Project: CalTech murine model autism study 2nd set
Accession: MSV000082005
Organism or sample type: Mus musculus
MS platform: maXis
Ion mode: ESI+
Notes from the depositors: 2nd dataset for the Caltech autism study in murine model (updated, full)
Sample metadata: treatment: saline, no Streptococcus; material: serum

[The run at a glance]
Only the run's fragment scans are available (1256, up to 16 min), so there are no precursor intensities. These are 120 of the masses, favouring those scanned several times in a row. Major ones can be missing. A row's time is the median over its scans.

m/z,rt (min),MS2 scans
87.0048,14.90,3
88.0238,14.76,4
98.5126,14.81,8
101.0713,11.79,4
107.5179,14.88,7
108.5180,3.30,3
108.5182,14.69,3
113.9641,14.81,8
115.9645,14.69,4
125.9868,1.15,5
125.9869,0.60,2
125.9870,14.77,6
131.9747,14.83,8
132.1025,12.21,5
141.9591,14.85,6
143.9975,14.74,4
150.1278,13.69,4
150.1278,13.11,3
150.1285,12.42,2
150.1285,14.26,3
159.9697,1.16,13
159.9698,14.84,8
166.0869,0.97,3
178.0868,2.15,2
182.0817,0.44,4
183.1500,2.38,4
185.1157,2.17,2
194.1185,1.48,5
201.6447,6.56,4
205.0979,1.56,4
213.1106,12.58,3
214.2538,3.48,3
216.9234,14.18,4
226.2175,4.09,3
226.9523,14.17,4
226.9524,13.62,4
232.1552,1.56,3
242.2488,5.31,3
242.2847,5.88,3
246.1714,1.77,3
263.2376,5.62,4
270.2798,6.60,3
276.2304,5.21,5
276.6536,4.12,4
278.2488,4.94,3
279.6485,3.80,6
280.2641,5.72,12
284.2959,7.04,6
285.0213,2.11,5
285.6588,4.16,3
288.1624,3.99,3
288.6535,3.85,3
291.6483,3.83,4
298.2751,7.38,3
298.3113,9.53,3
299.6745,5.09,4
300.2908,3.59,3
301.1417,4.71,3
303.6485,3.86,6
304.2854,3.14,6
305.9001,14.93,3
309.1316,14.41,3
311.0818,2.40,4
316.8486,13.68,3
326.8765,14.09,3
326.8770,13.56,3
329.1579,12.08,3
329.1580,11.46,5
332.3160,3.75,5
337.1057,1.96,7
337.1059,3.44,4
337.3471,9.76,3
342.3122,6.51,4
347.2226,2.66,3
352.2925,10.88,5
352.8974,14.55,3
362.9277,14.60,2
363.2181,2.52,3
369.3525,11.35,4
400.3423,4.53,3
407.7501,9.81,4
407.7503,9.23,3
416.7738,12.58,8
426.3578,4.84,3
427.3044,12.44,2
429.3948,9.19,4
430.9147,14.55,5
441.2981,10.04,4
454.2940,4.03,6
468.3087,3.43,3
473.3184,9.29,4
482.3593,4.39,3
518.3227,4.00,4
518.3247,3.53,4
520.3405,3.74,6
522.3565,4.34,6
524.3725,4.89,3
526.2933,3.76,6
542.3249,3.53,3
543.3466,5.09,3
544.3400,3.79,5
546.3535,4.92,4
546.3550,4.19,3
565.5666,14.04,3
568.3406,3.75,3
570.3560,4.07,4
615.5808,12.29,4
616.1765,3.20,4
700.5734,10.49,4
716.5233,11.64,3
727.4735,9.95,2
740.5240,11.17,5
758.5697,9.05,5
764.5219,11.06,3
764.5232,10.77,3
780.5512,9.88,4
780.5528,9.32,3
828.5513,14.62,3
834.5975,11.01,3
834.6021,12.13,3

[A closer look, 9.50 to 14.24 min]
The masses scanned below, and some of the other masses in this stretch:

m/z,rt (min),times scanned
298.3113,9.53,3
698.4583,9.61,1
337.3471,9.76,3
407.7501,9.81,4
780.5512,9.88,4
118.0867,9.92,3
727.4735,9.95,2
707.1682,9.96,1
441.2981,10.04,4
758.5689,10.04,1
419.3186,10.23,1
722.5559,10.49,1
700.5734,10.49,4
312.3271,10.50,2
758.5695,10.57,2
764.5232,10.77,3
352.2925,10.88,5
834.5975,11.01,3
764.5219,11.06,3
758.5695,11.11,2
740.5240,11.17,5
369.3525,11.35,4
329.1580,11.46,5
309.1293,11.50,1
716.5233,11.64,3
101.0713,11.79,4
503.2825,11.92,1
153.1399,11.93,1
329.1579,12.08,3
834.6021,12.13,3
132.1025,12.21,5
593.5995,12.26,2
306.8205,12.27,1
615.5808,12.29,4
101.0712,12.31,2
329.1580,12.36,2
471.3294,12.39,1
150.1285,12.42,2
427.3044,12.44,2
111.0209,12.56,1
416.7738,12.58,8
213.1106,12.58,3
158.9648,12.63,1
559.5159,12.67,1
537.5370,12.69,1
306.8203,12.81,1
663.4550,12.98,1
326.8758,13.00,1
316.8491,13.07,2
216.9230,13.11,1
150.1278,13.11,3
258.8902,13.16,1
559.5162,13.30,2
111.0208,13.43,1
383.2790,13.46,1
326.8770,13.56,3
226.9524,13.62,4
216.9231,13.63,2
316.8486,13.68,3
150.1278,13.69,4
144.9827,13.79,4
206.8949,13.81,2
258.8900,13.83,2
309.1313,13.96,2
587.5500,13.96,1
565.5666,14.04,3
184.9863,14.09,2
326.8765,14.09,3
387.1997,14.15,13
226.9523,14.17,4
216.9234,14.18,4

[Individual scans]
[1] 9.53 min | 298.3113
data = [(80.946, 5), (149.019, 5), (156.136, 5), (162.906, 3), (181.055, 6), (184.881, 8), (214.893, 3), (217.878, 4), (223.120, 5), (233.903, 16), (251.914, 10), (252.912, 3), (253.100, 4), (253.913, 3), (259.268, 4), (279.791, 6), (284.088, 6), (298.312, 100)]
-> Tentative composition C19H40NO+.

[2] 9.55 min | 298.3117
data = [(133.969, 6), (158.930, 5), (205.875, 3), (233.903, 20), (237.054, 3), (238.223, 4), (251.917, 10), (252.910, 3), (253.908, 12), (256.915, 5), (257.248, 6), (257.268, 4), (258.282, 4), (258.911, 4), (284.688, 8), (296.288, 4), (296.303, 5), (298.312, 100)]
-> Tentative composition C19H40NO+. This scan alone may not settle the call.

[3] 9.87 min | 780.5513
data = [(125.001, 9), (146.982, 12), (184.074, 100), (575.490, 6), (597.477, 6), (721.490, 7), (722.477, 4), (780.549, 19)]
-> Ion C44H79NO8P+, likely [M+H]+ of C44H78NO8P; structure open. Likely class: Glycerophospholipids.
Assigned peaks: 780.549 = C44H79NO8P+ precursor; 722.477 = C40H69NO8P+ (C4H10 lost); 184.074 = C5H15NO4P+; 125.001 = C2H6O4P+

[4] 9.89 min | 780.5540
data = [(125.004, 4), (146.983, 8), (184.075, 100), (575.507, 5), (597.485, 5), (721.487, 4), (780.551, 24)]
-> Tentative composition C42H80NNaO8P+. Likely class: Glycerophospholipids.
Assigned peaks: 780.551 = C42H80NNaO8P+ precursor; 575.507 = C37H67O4+; 146.983 = C2H5NaO4P+

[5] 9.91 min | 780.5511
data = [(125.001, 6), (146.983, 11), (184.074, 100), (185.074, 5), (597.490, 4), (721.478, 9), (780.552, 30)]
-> Ion C44H79NO8P+, likely [M+H]+ of C44H78NO8P; structure open. Likely class: Glycerophospholipids.
Assigned peaks: 780.552 = C44H79NO8P+ precursor; 721.478 = C41H70O8P+ (C3H9N lost); 184.074 = C5H15NO4P+; 146.983 = C4H4O4P+

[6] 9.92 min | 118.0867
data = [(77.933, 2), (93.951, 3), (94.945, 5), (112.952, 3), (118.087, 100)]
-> Composition C5H12NO2+; not identified further.

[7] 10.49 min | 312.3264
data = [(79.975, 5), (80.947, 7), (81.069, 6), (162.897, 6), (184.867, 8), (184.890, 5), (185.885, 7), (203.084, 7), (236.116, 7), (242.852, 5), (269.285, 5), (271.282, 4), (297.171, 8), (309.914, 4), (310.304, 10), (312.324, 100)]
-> Tentative composition C20H42NO+. This scan alone may not settle the call.

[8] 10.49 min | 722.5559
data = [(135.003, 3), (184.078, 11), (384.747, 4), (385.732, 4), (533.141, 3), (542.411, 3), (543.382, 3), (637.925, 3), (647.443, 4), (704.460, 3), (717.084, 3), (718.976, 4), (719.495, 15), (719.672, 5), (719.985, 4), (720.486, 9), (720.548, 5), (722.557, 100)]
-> Composition C40H77NNaO8+; not identified further. Another ion of the same compound would help confirm this.

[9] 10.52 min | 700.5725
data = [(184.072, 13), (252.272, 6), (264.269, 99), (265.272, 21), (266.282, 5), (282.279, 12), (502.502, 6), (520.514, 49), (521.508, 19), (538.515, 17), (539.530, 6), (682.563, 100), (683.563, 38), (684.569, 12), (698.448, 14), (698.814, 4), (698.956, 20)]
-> hexosylceramide; HexCer 18:1;O2/16:0; C40H77NO8; [M+H]+.
Assigned peaks: 682.563 = C40H76NO7+ (H2O lost); 538.515 = C38H66O+•; 521.508 = C38H65+; 502.502 = C34H64NO+; 282.279 = C18H36NO+; 264.269 = C18H34N+

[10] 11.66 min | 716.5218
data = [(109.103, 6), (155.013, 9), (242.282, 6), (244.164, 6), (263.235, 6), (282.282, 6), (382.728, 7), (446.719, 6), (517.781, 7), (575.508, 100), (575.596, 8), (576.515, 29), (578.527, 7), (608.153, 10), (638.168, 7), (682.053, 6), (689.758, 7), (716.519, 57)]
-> phosphatidylethanolamine; PE 34:2; C39H74NO8P; [M+H]+.
Assigned peaks: 716.519 = C39H75NO8P+ precursor; 576.515 = C33H71NO4P+; 575.508 = C37H67O4+

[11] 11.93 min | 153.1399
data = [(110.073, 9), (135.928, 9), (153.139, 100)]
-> Tentative composition C9H17N2+. This scan alone may not settle the call.

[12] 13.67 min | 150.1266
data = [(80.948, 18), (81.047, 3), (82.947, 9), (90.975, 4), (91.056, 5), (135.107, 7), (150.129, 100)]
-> Tentative composition C10H16N+. This scan alone may not settle the call.

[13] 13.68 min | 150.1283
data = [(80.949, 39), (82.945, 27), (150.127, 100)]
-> Composition C10H16N+; not identified further.

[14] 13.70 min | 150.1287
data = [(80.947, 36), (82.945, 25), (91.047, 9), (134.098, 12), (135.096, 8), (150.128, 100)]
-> Composition C10H16N+; not identified further. This scan alone may not settle the call.

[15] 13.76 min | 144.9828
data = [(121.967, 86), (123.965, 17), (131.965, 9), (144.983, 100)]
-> Likely inorganic or metal-containing ion.

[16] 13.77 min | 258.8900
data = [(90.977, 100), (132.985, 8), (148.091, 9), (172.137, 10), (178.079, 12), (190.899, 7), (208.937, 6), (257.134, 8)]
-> Likely inorganic or metal-containing ion. This scan alone may not settle the call.

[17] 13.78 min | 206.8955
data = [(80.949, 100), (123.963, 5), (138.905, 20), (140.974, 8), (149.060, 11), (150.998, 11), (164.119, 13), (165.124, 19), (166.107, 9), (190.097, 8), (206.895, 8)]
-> Reads as salt cluster ion (CHO2Cl2Na4+). This scan alone may not settle the call.

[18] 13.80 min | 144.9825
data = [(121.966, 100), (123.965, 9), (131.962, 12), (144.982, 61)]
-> Likely inorganic or metal-containing ion.

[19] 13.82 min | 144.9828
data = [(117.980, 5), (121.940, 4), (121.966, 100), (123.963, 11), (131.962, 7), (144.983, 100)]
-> Likely inorganic or metal-containing ion.

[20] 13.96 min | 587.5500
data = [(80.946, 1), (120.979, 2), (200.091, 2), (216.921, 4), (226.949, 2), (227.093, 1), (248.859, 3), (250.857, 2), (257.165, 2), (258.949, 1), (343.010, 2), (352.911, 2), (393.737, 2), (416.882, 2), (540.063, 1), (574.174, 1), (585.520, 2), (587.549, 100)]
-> Composition C36H72N2NaO2+; not identified further. Another ion of the same compound would help confirm this.

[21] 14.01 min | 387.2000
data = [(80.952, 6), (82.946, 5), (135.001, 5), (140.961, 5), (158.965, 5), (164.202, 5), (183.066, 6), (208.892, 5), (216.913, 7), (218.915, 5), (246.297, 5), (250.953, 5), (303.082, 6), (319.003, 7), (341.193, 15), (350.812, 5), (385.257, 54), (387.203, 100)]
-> Neutral losses: CH2O2 to 341.193. No formula scored well. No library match.

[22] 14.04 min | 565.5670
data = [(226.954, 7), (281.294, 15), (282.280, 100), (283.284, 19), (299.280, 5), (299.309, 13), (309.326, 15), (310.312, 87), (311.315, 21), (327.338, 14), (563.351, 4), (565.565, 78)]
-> [M+H]+ of C36H72N2O2; a weak lead is N-[2-(hexadecanoylamino)ethyl]octadecanamide, CCCCCCCCCCCCCCCCCC(=O)NCCNC(=O)CCCCCCCCCCCCCCC or something close to it.
Assigned peaks: 565.565 = C36H73N2O2+ precursor; 327.338 = C20H43N2O+; 310.312 = C20H40NO+; 309.326 = C20H41N2+; 282.280 = C18H36NO+; 281.294 = C18H37N2+
Structure candidates for C36H72N2O2 [M+H]+, most likely first: N-[2-(hexadecanoylamino)ethyl]octadecanamide, CCCCCCCCCCCCCCCCCC(=O)NCCNC(=O)CCCCCCCCCCCCCCC: 0.42; not listed: 0.58

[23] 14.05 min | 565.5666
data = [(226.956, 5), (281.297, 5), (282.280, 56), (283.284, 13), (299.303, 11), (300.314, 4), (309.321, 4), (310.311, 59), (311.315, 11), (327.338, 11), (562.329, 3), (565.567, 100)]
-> [M+H]+ of C36H72N2O2; a weak lead is N-[2-(hexadecanoylamino)ethyl]octadecanamide, CCCCCCCCCCCCCCCCCC(=O)NCCNC(=O)CCCCCCCCCCCCCCC or something close to it.
Assigned peaks: 565.567 = C36H73N2O2+ precursor; 327.338 = C20H43N2O+; 310.311 = C20H40NO+; 282.280 = C18H36NO+; 281.297 = C18H37N2+
Structure candidates for C36H72N2O2 [M+H]+, most likely first: N-[2-(hexadecanoylamino)ethyl]octadecanamide, CCCCCCCCCCCCCCCCCC(=O)NCCNC(=O)CCCCCCCCCCCCCCC: 0.42; not listed: 0.58

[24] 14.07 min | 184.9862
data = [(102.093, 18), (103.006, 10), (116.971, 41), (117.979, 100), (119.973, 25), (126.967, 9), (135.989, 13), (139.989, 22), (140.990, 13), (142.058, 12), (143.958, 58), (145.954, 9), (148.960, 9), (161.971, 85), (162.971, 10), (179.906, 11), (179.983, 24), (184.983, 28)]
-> Likely inorganic or metal-containing ion.

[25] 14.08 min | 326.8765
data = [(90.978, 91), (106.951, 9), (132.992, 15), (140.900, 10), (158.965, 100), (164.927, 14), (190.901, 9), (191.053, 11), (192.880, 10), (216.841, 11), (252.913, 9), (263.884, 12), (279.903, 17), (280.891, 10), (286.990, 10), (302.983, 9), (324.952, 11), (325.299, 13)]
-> Likely inorganic or metal-containing ion. This scan alone may not settle the call.

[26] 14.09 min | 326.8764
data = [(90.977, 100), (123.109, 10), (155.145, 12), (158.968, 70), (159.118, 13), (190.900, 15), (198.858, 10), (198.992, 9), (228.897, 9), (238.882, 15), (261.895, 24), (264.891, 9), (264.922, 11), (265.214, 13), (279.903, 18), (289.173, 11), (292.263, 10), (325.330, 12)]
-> Likely inorganic or metal-containing ion. This scan alone may not settle the call.

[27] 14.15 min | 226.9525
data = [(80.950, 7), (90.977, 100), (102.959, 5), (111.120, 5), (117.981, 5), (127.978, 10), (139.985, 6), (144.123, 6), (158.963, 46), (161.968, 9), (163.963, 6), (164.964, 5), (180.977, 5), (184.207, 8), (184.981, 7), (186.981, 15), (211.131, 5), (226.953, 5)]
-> Likely salt cluster ion.

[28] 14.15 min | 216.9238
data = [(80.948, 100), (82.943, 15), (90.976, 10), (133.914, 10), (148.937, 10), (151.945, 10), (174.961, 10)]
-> Reads as salt cluster ion (C2O2ClF3Na3+).

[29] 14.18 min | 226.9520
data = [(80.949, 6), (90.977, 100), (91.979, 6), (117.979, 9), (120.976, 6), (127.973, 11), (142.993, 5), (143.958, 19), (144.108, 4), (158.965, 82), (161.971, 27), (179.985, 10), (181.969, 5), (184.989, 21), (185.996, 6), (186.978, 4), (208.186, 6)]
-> Likely salt cluster ion.

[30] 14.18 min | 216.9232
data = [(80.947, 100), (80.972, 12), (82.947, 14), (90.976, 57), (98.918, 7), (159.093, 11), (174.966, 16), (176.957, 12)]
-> Reads as salt cluster ion (C2O2ClF3Na3+).

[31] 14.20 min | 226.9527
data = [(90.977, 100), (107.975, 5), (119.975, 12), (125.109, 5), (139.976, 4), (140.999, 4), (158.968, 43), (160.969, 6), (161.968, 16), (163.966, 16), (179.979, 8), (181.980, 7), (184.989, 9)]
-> Likely salt cluster ion.

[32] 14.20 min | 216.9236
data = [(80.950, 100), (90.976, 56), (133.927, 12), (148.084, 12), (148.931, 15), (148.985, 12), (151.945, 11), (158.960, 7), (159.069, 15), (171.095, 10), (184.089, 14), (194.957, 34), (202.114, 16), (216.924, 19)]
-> Reads as salt cluster ion (C2O2ClF3Na3+).

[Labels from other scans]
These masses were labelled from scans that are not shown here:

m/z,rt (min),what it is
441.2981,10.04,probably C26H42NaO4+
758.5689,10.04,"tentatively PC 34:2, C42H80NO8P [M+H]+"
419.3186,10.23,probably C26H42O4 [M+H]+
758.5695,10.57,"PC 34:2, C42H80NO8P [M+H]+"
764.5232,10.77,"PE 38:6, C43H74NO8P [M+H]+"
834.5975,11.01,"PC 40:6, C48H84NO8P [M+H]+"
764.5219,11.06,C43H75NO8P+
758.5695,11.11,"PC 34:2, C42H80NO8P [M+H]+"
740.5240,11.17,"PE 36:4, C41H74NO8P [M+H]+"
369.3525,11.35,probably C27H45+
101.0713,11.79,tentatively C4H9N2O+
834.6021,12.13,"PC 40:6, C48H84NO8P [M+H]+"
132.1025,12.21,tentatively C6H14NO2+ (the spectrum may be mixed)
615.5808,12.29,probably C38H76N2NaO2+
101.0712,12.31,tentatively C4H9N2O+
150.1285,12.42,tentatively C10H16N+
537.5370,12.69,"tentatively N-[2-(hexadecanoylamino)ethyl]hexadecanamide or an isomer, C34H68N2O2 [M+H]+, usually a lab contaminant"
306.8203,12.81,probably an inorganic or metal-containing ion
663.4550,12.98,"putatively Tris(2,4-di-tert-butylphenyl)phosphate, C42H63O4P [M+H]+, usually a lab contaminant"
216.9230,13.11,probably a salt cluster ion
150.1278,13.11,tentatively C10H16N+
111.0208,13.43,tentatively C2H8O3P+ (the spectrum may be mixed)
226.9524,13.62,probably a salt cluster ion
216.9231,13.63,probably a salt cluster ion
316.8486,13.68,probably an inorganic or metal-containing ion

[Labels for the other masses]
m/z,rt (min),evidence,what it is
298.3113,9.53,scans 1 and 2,tentatively C19H40NO+
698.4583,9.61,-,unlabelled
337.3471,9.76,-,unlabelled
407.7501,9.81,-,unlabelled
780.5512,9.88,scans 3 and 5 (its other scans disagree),probably C44H78NO8P [M+H]+
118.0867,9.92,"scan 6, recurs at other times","probably C5H12NO2+ (perhaps background, or a peak's tail)"
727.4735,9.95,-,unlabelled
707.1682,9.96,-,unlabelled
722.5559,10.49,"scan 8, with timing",probably [M+Na]+ of the molecule that gives 700.5734 (HexCer 18:1;O2/16:0)
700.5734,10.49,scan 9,"HexCer 18:1;O2/16:0, C40H77NO8 [M+H]+"
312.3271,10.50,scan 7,tentatively C20H42NO+
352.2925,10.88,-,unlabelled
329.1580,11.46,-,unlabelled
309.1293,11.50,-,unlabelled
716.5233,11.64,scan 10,"PE 34:2, C39H74NO8P [M+H]+"
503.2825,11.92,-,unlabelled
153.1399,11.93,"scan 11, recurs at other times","tentatively C9H17N2+ (perhaps background, or a peak's tail)"
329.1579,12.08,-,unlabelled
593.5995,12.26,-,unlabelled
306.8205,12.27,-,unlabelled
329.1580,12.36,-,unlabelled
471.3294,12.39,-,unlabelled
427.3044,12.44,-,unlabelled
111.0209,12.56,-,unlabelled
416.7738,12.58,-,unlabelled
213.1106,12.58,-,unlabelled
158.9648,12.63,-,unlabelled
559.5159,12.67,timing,"probably [M+Na]+ of the molecule that gives 537.5370 (tentatively N-[2-(hexadecanoylamino)ethyl]hexadecanamide or an isomer), usually a lab contaminant"
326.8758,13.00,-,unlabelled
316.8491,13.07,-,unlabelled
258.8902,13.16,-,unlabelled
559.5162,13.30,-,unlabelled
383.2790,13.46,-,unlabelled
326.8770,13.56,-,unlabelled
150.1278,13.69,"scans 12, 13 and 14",tentatively C10H16N+
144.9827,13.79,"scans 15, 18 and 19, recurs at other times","probably an inorganic or metal-containing ion (perhaps background, or a peak's tail)"
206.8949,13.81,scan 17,probably a salt cluster ion
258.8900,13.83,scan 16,probably an inorganic or metal-containing ion
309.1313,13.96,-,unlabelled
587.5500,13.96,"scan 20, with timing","probably [M+Na]+ of the molecule that gives 565.5666 (tentatively N-[2-(hexadecanoylamino)ethyl]octadecanamide or an isomer), usually a lab contaminant"
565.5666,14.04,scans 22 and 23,"tentatively N-[2-(hexadecanoylamino)ethyl]octadecanamide or an isomer, C36H72N2O2 [M+H]+, usually a lab contaminant"
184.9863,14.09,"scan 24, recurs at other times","probably an inorganic or metal-containing ion (perhaps background, or a peak's tail)"
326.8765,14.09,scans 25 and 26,probably an inorganic or metal-containing ion
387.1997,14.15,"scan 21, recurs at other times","unlabelled (perhaps background, or a peak's tail)"
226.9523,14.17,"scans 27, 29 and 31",probably a salt cluster ion
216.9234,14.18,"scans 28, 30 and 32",probably a salt cluster ion

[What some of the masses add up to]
- At 10.49 min, 2 masses probably come from one molecule, HexCer 18:1;O2/16:0 (C40H77NO8): 700.5734 [M+H]+ and 722.5559 [M+Na]+.
- At 12.69 min, 2 masses probably come from one molecule, tentatively N-[2-(hexadecanoylamino)ethyl]hexadecanamide or an isomer (C34H68N2O2), usually a lab contaminant: 537.5370 [M+H]+ and 559.5159 [M+Na]+.
- At 14.04 min, 2 masses probably come from one molecule, tentatively N-[2-(hexadecanoylamino)ethyl]octadecanamide or an isomer (C36H72N2O2), usually a lab contaminant: 565.5666 [M+H]+ and 587.5500 [M+Na]+.